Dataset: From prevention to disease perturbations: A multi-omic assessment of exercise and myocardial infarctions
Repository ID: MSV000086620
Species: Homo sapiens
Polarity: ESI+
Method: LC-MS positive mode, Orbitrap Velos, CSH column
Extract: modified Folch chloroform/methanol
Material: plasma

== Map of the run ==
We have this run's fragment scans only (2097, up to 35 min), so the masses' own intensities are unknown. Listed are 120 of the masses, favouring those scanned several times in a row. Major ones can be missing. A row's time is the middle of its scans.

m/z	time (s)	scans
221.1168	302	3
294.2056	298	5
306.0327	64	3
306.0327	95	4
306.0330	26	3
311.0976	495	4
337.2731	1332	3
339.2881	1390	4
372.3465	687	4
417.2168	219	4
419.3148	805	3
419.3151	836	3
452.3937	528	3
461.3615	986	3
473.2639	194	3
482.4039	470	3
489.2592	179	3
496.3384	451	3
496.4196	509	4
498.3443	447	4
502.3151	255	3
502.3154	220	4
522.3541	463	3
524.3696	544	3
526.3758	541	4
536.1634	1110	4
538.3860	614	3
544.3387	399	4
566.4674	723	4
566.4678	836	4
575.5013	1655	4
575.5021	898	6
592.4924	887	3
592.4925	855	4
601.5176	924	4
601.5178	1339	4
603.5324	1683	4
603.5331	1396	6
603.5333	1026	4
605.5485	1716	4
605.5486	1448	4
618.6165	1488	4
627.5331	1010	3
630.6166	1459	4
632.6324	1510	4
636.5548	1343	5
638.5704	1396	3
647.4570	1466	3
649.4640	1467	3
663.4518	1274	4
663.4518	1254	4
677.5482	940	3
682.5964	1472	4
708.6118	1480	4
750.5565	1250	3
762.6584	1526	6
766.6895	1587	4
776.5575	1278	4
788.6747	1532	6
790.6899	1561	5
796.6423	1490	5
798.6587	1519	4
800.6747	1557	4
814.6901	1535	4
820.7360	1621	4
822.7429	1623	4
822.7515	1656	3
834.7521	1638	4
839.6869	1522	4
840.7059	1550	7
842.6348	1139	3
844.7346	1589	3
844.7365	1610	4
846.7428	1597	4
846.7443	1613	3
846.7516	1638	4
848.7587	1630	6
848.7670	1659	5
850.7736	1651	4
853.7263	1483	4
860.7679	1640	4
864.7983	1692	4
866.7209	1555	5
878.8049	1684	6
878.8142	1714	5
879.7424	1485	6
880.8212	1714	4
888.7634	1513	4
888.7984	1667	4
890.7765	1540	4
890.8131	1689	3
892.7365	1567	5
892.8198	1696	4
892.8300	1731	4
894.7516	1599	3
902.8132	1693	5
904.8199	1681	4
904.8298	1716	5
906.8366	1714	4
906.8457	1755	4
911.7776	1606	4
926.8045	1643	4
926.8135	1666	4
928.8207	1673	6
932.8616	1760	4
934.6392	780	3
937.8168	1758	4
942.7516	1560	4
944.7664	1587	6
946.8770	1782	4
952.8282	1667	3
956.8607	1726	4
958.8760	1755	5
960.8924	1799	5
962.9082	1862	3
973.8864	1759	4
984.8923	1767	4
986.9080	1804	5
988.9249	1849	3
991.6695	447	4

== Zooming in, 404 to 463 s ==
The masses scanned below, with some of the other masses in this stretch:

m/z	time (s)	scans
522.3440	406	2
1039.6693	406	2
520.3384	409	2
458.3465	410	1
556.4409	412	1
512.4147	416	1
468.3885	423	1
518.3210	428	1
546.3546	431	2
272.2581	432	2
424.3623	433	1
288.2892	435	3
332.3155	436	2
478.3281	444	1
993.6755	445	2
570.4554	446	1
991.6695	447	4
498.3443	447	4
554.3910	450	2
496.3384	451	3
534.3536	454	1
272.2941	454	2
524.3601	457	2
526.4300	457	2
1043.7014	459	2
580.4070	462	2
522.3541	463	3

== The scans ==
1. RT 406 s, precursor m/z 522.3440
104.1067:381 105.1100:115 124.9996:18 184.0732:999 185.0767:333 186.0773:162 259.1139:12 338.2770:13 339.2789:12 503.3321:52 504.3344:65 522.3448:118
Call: Tentatively the lipid LPC 18:2 (C26H50NO7P, [M+H]+). What was isolated is the M+2 isotope of that ion.

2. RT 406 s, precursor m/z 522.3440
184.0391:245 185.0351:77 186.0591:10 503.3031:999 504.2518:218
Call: Tentative composition C26H51NO7P+. What was isolated is the M+2 isotope of that ion.

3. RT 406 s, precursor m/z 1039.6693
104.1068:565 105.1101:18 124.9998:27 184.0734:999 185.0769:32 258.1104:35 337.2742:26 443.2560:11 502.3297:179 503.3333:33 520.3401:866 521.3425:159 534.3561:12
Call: Tentative composition C52H101N2O14P2+. Likely class: Glycerophospholipids.
Fragment ions:
184.0734 = C5H15NO4P+
104.1068 = C5H14NO+

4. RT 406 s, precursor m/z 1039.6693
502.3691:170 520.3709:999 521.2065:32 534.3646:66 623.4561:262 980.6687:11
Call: Tentative composition C52H101N2O14P2+. This scan alone may not settle the call. Much of the strong signal is not assigned to this ion.

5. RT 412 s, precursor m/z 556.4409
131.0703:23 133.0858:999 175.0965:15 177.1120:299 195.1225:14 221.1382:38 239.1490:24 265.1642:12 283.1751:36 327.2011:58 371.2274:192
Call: Tentatively Octaethylene glycol monododecyl ether, CCCCCCCCCCCCOCCOCCOCCOCCOCCOCCOCCOCCO or a related isomer (C28H58O9, [M+NH4]+). Likely class: Organooxygen compounds.
Fragment ions:
371.2274 = C16H35O9+ (C12H27N lost)
327.2011 = C14H31O8+
177.1120 = C8H17O4+
133.0858 = C6H13O3+

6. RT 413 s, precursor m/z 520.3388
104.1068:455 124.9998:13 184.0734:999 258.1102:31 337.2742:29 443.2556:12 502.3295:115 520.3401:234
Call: Lipid: LPC 18:2 (C26H50NO7P, [M+H]+).
Fragment ions:
520.3401 = C26H51NO7P+ precursor
502.3295 = C26H49NO6P+ (H2O lost)
184.0734 = C5H15NO4P+
104.1068 = C5H14NO+

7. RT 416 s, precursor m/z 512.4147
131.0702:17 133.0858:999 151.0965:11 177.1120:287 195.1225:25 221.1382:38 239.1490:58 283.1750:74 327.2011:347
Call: Likely formula C26H54O8 ([M+NH4]+, ion C26H58NO8+). Likely class: Organooxygen compounds.
Fragment ions:
327.2011 = C14H31O8+ (C12H27N lost)
283.1750 = C12H27O7+
239.1490 = C10H23O6+
177.1120 = C8H17O4+
133.0858 = C6H13O3+
Ranked candidates for C26H54O8 [M+NH4]+:
0.38 Dodecylheptaglycol, CCCCCCCCCCCCOCCOCCOCCOCCOCCOCCOCCO
0.04 CCCCCCCCCCC(C)OCCOCCOCCOCCOCCOCCOCCO (in silico)
0.04 CCCCCCCC(CCCC)OCCOCCOCCOCCOCCOCCOCCO
0.54 other

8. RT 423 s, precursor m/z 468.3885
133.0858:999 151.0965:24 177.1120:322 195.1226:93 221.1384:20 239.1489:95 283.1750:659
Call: Likely formula C24H50O7 ([M+NH4]+, ion C24H54NO7+). Likely class: Organooxygen compounds.
Fragment ions:
283.1750 = C12H27O7+ (C12H27N lost)
239.1489 = C10H23O6+
195.1226 = C8H19O5+

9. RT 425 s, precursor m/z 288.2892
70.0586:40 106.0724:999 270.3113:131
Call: The ion is C17H38NO2+. Much of the strong signal is not assigned to this ion.

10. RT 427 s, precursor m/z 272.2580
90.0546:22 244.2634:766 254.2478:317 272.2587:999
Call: Likely formula C16H33NO2 ([M+H]+, ion C16H34NO2+).
Fragment ions:
272.2587 = C16H34NO2+ precursor
254.2478 = C16H32NO+ (H2O lost)
244.2634 = C15H34NO+ (CO lost)

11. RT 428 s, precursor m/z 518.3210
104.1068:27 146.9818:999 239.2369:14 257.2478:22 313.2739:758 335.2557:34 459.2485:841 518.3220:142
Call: Tentatively the lipid LPC 16:0 (C24H50NO7P, [M+Na]+).
Fragment ions:
518.3220 = C24H50NNaO7P+ precursor
459.2485 = C21H41NaO7P+ (C3H9N lost)
313.2739 = C19H37O3+
146.9818 = C2H5NaO4P+

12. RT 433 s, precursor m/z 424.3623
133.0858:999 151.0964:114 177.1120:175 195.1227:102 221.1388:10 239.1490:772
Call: [M+NH4]+ of C22H46O6; probably Laureth-5, CCCCCCCCCCCCOCCOCCOCCOCCOCCO or a near isomer. Likely class: Organooxygen compounds.
Fragment ions:
239.1490 = C10H23O6+ (C12H27N lost)
195.1227 = C8H19O5+
151.0964 = C6H15O4+
Ranked candidates for C22H46O6 [M+NH4]+:
0.44 Laureth-5, CCCCCCCCCCCCOCCOCCOCCOCCOCCO
0.17 CCCCCCCCCCC(C)OCCOCCOCCOCCOCCO
0.04 CCCCCCCCCC(CC)OCCOCCOCCOCCOCCO
0.03 CCCCCCCC(CCCC)OCCOCCOCCOCCOCCO
0.32 other

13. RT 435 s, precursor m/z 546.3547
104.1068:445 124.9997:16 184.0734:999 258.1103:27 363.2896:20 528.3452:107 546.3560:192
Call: LPC 20:3, C28H52NO7P, [M+H]+; lysophosphatidylcholine by its class-specific fragments.
Fragment ions:
546.3560 = C28H53NO7P+ precursor
528.3452 = C28H51NO6P+ (H2O lost)
184.0734 = C5H15NO4P+
104.1068 = C5H14NO+

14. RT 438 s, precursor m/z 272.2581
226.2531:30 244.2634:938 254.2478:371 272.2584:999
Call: Likely formula C16H33NO2 ([M+H]+, ion C16H34NO2+).
Fragment ions:
272.2584 = C16H34NO2+ precursor
254.2478 = C16H32NO+ (H2O lost)
244.2634 = C15H34NO+ (CO lost)

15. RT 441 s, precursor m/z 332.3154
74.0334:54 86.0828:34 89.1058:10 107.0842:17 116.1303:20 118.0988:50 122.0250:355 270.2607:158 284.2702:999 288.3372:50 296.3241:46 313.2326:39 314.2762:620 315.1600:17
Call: Tentative composition C19H42NO3+. This scan alone may not settle the call.

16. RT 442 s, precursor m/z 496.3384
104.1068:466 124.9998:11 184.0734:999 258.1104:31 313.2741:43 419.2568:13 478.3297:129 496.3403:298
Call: Level 3: LPC 16:0 | C24H50NO7P | [M+H]+.
Fragment ions:
496.3403 = C24H51NO7P+ precursor
478.3297 = C24H49NO6P+ (H2O lost)
313.2741 = C19H37O3+ (C5H14NO4P lost)
184.0734 = C5H15NO4P+
104.1068 = C5H14NO+

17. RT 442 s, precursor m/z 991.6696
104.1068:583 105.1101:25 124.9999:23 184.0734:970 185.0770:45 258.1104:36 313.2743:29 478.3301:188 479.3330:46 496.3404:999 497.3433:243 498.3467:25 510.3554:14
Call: Elutes with scan 16, and together they fit one molecule, C24H50NO7P, as [M+H]+ there and [2M+H]+ here. That would make the ion C48H101N2O14P2+.
Fragment ions:
184.0734 = C5H15NO4P+
104.1068 = C5H14NO+

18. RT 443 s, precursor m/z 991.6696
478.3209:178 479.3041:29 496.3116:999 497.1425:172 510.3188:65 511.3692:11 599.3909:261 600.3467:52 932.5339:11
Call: Comes out with scan 16, and the two masses fit one molecule, C24H50NO7P, as [M+H]+ there and [2M+H]+ here. The ion is then C48H101N2O14P2+.
Fragment ions:
599.3909 = C29H60O10P+

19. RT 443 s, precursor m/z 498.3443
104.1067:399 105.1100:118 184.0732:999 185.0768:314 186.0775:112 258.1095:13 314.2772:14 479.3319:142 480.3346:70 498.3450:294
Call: Tentative composition C24H51NO7P+. What was isolated is the M+2 isotope of that ion.

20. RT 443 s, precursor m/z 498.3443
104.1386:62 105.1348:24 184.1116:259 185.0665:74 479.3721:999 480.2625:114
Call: Tentative composition C24H51NO7P+. What was isolated is the M+2 isotope of that ion.

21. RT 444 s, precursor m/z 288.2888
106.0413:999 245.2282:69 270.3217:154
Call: The ion is C17H38NO2+.

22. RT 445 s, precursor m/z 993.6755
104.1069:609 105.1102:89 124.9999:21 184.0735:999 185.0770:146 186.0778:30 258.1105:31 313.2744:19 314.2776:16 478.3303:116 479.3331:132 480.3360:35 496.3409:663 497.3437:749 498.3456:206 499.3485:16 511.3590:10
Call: Tentative composition C48H101N2O14P2+. What was isolated is the M+2 isotope of that ion.

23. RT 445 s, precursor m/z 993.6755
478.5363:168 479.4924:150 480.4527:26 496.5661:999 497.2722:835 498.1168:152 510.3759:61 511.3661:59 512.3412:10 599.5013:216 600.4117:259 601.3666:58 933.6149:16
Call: The ion is C48H101N2O14P2+. What was isolated is the M+2 isotope of that ion.

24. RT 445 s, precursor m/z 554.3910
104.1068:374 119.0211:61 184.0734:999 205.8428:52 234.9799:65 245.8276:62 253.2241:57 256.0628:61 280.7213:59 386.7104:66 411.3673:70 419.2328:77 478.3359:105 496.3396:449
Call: Tentative composition C26H57N3O7P+. This scan alone may not settle the call.
Fragment ions:
496.3396 = C24H51NO7P+ (C2H6N2 lost)
184.0734 = C5H15NO4P+
104.1068 = C5H14NO+

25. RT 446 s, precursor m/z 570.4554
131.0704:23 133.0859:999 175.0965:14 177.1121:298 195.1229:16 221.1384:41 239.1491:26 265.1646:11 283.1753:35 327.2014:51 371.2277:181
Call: Likely formula C29H60O9 ([M+NH4]+, ion C29H64NO9+). Likely class: Organooxygen compounds.
Fragment ions:
371.2277 = C16H35O9+ (C13H29N lost)
327.2014 = C14H31O8+
221.1384 = C10H21O5+
177.1121 = C8H17O4+
133.0859 = C6H13O3+
Ranked candidates for C29H60O9 [M+NH4]+:
0.27 CCCCCCCCCCCC(C)OCCOCCOCCOCCOCCOCCOCCOCCO
0.18 CCCCCCCCCCCCCOCCOCCOCCOCCOCCOCCOCCOCCO
0.55 other

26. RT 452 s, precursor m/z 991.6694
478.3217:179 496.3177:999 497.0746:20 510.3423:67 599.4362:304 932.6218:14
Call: Comes out with scan 16, and the two masses fit one molecule, C24H50NO7P, as [M+H]+ there and [2M+H]+ here. So this ion is probably C48H101N2O14P2+.
Fragment ions:
496.3177 = C27H47NO5P+

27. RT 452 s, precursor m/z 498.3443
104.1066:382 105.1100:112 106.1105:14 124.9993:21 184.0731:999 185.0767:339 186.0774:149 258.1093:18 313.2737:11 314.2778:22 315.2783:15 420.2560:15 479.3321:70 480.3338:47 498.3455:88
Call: Tentative composition C24H51NO7P+. What was isolated is the M+2 isotope of that ion.

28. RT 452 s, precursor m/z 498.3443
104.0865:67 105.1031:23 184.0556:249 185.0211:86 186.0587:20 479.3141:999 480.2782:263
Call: Tentative composition C24H51NO7P+. What was isolated is the M+2 isotope of that ion.

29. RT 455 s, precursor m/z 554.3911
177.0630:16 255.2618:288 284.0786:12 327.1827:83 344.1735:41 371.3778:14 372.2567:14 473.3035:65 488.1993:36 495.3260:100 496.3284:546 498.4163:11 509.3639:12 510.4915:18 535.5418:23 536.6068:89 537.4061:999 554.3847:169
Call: Tentative composition C26H57N3O7P+. This scan alone may not settle the call. Much of the strong signal is not assigned to this ion.

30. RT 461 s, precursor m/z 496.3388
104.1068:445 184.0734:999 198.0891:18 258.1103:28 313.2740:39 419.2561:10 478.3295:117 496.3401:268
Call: Fragments are those of a lysophosphatidylcholine. Mass fits LPC 16:0, C24H50NO7P, as [M+H]+.
Fragment ions:
496.3401 = C24H51NO7P+ precursor
478.3295 = C24H49NO6P+ (H2O lost)
184.0734 = C5H15NO4P+
104.1068 = C5H14NO+

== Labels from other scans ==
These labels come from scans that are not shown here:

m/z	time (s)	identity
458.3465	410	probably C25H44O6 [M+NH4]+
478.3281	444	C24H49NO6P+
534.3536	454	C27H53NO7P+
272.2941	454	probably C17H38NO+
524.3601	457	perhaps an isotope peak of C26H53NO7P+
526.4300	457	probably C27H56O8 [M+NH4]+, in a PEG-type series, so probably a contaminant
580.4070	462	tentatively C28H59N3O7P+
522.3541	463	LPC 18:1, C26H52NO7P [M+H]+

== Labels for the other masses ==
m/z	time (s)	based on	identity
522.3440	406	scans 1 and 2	perhaps an isotope peak of C26H51NO7P+
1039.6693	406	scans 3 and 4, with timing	probably [2M+H]+ of the molecule that gives 520.3384 (LPC 18:2)
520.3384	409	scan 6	LPC 18:2, C26H50NO7P [M+H]+
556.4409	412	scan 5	tentatively Octaethylene glycol monododecyl ether or an isomer, C28H58O9 [M+NH4]+, usually a lab contaminant
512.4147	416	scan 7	probably C26H54O8 [M+NH4]+
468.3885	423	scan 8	probably C24H50O7 [M+NH4]+
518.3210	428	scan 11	tentatively LPC 16:0, C24H50NO7P [M+Na]+
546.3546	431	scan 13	LPC 20:3, C28H52NO7P [M+H]+
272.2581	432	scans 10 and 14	probably C16H33NO2 [M+H]+
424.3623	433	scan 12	likely Laureth-5 or an isomer, C22H46O6 [M+NH4]+, usually a lab contaminant
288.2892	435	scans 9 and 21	probably C17H38NO2+ (the spectrum may be mixed)
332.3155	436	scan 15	tentatively C19H42NO3+
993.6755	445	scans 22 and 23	perhaps an isotope peak of C48H101N2O14P2+
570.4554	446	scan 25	probably C29H60O9 [M+NH4]+, in a PEG-type series, so probably a contaminant
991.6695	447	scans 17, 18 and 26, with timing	probably [2M+H]+ of the molecule that gives 496.3384 (LPC 16:0)
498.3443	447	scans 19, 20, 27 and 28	perhaps an isotope peak of C24H51NO7P+
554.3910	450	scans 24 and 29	tentatively C26H57N3O7P+
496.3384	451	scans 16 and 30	LPC 16:0, C24H50NO7P [M+H]+
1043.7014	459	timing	probably [2M+H]+ of the molecule that gives 522.3541 (LPC 18:1)

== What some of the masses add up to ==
- At 409 s, 2 masses probably come from one molecule, LPC 18:2 (C26H50NO7P): 520.3384 [M+H]+ and 1039.6693 [2M+H]+.
- At 451 s, 2 masses probably come from one molecule, LPC 16:0 (C24H50NO7P): 496.3384 [M+H]+ and 991.6695 [2M+H]+.
- At 463 s, 2 masses probably come from one molecule, LPC 18:1 (C26H52NO7P): 522.3541 [M+H]+ and 1043.7014 [2M+H]+.